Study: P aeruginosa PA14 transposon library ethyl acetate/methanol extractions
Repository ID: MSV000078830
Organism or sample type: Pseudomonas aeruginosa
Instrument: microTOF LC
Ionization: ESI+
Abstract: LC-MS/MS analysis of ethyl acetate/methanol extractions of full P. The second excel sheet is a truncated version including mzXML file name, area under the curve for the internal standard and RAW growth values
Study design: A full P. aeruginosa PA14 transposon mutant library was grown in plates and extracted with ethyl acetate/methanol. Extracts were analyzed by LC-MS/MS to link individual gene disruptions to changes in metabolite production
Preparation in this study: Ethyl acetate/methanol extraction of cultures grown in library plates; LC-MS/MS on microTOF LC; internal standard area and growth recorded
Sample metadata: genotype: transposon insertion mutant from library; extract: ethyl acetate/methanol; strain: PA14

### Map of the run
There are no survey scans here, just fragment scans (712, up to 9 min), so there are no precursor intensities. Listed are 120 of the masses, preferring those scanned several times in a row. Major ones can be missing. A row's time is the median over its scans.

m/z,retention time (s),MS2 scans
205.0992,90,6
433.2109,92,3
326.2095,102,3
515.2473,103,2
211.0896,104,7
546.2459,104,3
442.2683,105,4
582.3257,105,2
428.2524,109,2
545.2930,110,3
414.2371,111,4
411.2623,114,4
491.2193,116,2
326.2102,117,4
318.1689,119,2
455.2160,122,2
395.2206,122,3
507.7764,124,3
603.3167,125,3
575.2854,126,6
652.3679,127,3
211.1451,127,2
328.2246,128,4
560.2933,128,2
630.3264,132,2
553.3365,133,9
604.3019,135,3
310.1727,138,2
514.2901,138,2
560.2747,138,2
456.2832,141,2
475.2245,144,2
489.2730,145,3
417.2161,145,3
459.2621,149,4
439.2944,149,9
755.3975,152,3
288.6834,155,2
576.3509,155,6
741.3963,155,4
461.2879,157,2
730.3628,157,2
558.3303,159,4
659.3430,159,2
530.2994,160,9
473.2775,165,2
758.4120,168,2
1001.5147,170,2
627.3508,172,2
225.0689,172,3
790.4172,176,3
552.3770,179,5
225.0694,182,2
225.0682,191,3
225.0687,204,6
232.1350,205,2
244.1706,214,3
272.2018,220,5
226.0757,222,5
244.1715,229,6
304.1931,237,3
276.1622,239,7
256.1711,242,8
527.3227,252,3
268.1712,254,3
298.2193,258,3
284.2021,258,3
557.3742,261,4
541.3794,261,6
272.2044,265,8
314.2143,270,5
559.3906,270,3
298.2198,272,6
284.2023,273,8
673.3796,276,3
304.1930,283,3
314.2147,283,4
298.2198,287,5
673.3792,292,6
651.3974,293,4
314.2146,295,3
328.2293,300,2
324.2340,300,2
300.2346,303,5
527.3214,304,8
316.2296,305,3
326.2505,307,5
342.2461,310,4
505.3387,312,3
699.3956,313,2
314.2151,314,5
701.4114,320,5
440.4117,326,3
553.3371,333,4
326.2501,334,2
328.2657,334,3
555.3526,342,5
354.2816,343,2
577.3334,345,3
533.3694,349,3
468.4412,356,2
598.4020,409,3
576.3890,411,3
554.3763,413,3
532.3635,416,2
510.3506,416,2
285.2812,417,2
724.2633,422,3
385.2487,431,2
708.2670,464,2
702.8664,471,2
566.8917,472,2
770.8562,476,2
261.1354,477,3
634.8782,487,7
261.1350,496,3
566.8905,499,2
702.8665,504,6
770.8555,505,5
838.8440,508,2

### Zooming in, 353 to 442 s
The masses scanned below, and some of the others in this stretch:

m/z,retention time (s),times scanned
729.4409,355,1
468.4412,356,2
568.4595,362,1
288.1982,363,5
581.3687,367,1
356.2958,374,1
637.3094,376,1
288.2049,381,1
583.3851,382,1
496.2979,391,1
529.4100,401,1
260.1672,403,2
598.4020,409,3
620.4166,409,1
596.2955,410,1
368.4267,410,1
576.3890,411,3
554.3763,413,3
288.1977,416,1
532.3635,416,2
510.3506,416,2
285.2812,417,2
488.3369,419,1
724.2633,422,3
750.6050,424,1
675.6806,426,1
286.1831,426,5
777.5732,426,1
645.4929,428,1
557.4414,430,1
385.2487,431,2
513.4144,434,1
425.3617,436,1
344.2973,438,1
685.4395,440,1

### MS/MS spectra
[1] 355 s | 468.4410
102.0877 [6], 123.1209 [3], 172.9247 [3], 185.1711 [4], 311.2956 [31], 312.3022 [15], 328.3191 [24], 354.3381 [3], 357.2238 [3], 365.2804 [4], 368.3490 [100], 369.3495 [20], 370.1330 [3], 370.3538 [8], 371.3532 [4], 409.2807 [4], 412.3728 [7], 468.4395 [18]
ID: Tentatively CCCCCCCCCCCCCCCCCC(=O)OCCN1C(C)(C)CC(O)CC1(C)C or a related isomer (C29H57NO3, [M+H]+). Estimated probability 0.61. Likely class: Fatty Acyls.
Assigned peaks:
311.2956 C20H39O2+
328.3191 C20H42NO2+
368.3490 C23H46NO2+
468.4395 C29H58NO3+ (precursor)

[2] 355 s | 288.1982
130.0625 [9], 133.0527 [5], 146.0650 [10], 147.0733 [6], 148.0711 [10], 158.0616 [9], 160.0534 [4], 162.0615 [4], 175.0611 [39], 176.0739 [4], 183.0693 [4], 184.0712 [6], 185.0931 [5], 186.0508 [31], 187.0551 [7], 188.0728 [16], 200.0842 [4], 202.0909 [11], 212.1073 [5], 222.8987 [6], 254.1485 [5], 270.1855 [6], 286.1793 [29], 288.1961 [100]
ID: Ion formula probably C18H26NO2+.

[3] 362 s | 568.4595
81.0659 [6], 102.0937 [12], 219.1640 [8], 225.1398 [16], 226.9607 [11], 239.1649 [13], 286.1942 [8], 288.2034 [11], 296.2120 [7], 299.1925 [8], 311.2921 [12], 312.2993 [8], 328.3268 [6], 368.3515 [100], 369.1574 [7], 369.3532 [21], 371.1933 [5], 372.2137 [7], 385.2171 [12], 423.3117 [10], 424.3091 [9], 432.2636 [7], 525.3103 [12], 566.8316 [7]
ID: Likely formula C33H61NO6 ([M+H]+, ion C33H62NO6+). This scan alone may not settle the call. Estimated probability 0.76.
Structure candidates for C33H61NO6 [M+H]+, most likely first:
CCCCCCCCCCCCCCCCCC(=O)OCCN1C(C)(C)CC(OC(=O)CCC(=O)O)CC1(C)C (in silico), p=0.15
other, p=0.85
Assigned peaks:
239.1649 C14H23O3+
311.2921 C20H39O2+
368.3515 C23H46NO2+
423.3117 C25H43O5+
424.3091 C24H42NO5+

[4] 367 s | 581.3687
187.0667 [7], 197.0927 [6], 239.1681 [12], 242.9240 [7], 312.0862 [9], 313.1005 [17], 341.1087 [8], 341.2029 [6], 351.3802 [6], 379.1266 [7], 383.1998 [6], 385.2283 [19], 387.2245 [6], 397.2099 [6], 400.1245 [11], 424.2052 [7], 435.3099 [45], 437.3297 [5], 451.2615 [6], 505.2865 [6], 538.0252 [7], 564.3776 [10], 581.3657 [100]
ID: Ion formula C30H54NaO9+; adduct and structure open. This scan alone may not settle the call.

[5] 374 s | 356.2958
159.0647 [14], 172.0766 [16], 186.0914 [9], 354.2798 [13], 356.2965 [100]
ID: Ion formula probably C24H38NO+. This scan alone may not settle the call.

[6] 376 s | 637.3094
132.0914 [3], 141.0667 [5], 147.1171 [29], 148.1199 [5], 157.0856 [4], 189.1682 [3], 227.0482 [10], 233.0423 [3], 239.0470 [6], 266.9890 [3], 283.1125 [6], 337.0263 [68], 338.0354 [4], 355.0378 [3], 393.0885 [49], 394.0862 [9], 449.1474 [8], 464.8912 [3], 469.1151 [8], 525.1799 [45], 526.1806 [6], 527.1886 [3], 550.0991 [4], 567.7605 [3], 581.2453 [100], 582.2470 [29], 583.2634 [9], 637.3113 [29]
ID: Ion formula probably C33H51O8P2+. Estimated probability 0.58.
Structure candidates for C33H50O8P2 [M+H]+, most likely first:
CC(C)(C)c1ccc(OP2(=O)OCC3(CO2)COP(=O)(Oc2ccc(C(C)(C)C)cc2C(C)(C)C)OC3)c(C(C)(C)C)c1, p=0.47
other, p=0.53
Assigned peaks:
141.0667 C4H14O3P+
147.1171 C11H15+
393.0885 C15H23O8P2+
449.1474 C19H31O8P2+
469.1151 C21H27O8P2+
525.1799 C25H35O8P2+
581.2453 C29H43O8P2+ (loss of C4H8)
583.2634 C29H45O8P2+ (loss of C4H6)
637.3113 C33H51O8P2+ (precursor)

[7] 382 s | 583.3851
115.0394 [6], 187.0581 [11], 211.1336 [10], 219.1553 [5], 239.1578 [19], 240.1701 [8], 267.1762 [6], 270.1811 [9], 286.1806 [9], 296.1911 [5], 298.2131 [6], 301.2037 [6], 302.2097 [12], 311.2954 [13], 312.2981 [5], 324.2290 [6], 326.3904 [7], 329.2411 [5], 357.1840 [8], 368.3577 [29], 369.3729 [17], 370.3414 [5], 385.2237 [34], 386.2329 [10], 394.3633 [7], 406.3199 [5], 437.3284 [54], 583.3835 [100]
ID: Likely formula C30H56O9 ([M+Na]+, ion C30H56NaO9+). This scan alone may not settle the call. Estimated probability 0.90.
Structure candidates for C30H56O9 [M+Na]+, most likely first:
CCCCCCCCCC(CC(=O)O)OC(=O)CC(CCCCCCCCC)OC1OC(C)C(O)C(O)C1O, p=0.45
other, p=0.55
Assigned peaks:
115.0394 C5H7O3+
211.1336 C12H19O3+
267.1762 C19H23O+
301.2037 C16H29O5+
311.2954 C20H39O2+
357.1840 C16H30NaO7+
369.3729 C24H49O2+
583.3835 C30H56NaO9+ (precursor)

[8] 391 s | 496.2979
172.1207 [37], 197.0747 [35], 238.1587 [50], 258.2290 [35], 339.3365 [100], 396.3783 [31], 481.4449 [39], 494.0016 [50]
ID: Ion formula probably C28H44NNaO3P+. Another ion of the same compound would help confirm this.

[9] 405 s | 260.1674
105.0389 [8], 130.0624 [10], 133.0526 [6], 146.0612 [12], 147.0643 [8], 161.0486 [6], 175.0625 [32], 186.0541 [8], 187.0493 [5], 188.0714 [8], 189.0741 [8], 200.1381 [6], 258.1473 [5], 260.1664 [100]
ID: Likely formula C16H21NO2 ([M+H]+, ion C16H22NO2+). This scan alone may not settle the call. Estimated probability 0.72.
Structure candidates for C16H21NO2 [M+H]+, most likely first:
2-heptyl-3-hydroxy-4(1H)-Quinolone, CCCCCCCc1nc2ccccc2c(O)c1O, p=0.26
other, p=0.74
Assigned peaks:
146.0612 C9H8NO+
188.0714 C11H10NO2+ (loss of C5H12)
260.1664 C16H22NO2+ (precursor)

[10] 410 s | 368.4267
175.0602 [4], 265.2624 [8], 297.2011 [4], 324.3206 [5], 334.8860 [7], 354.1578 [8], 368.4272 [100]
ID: Ion formula probably C25H54N+. This scan alone may not settle the call.

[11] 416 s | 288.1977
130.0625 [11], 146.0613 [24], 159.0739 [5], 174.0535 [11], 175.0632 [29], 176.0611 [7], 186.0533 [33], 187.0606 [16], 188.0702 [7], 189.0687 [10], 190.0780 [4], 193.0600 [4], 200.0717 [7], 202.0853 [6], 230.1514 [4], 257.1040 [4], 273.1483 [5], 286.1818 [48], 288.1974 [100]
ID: Ion formula C18H26NO2+; adduct and structure open.

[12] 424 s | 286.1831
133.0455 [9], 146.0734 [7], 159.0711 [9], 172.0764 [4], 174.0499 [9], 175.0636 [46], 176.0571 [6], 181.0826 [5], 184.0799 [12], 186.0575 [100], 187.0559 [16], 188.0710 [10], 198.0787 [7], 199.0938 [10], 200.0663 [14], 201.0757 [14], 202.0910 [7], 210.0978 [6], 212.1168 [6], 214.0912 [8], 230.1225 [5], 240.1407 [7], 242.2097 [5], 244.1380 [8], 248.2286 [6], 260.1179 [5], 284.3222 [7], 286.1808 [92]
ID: Likely calcium adduct ion: CaC15H29NNa+. Estimated probability 0.79.

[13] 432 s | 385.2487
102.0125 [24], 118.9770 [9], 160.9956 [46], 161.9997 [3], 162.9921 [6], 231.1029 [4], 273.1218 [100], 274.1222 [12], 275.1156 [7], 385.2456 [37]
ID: Likely formula C19H36N4S2 ([M+H]+, ion C19H37N4S2+). Estimated probability 0.71.
Structure candidates for C19H36N4S2 [M+H]+, most likely first:
6-(dioctylamino)-1H-1,3,5-triazine-2,4-dithione, CCCCCCCCN(CCCCCCCC)c1nc(=S)[nH]c(=S)[nH]1, p=0.10
6-[bis(2-ethylhexyl)amino]-1H-1,3,5-triazine-2,4-dithione, CCCCC(CC)CN(CC(CC)CCCC)c1nc(=S)[nH]c(=S)[nH]1, p=0.06
other, p=0.84
Assigned peaks:
273.1218 C11H21N4S2+
385.2456 C19H37N4S2+ (precursor)

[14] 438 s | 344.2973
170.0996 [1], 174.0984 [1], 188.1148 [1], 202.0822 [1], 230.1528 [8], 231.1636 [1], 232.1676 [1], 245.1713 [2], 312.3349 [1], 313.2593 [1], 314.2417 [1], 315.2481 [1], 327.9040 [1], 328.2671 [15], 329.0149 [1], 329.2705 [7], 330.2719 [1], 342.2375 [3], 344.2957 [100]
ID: Ion formula probably C23H38NO+. This scan alone may not settle the call. Estimated probability 0.70.
Assigned peaks:
230.1528 C15H20NO+
232.1676 C15H22NO+
328.2671 C22H34NO+ (loss of CH4)
344.2957 C23H38NO+ (precursor)

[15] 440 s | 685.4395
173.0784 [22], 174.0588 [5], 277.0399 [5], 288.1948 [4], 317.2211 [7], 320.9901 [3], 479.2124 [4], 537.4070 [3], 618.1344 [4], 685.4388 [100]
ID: Ion formula probably C42H63NaO4P+. Another ion of the same compound would help confirm this.

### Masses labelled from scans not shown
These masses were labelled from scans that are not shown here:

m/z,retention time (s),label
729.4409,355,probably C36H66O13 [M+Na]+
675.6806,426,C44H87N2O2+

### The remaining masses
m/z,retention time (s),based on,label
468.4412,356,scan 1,"tentatively CCCCCCCCCCCCCCCCCC(=O)OCCN1C(C)(C)CC(O)CC1(C)C or an isomer, C29H57NO3 [M+H]+, usually a lab contaminant"
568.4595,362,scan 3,probably C33H61NO6 [M+H]+
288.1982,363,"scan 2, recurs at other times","tentatively C18H26NO2+ (perhaps background, or a peak's tail)"
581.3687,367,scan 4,probably C30H54NaO9+
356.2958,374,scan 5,tentatively C24H38NO+
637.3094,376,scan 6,tentatively C33H51O8P2+
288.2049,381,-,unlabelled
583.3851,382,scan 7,probably C30H56O9 [M+Na]+
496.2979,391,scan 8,tentatively C28H44NNaO3P+
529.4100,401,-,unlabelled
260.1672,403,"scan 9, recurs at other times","probably C16H21NO2 [M+H]+ (perhaps background, or a peak's tail)"
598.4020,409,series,"probably an ethoxylated polymer, one of a series 44.026 Da apart in neutral mass"
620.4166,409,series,"probably an ethoxylated polymer, one of a series 44.026 Da apart in neutral mass"
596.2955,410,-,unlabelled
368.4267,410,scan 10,tentatively C25H54N+
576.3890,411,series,"probably an ethoxylated polymer, one of a series 44.026 Da apart in neutral mass"
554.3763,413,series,"probably an ethoxylated polymer, one of a series 44.026 Da apart in neutral mass"
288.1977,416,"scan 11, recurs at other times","probably C18H26NO2+ (perhaps background, or a peak's tail)"
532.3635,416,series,"probably an ethoxylated polymer, one of a series 44.026 Da apart in neutral mass"
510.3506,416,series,"probably an ethoxylated polymer, one of a series 44.026 Da apart in neutral mass"
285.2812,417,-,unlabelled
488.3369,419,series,"probably an ethoxylated polymer, one of a series 44.026 Da apart in neutral mass"
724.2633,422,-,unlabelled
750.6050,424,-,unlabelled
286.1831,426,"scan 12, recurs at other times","probably a calcium adduct ion (perhaps background, or a peak's tail)"
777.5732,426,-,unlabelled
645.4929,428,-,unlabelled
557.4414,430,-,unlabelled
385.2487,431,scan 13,probably C19H36N4S2 [M+H]+
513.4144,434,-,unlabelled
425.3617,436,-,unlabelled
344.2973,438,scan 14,tentatively C23H38NO+
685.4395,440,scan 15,tentatively C42H63NaO4P+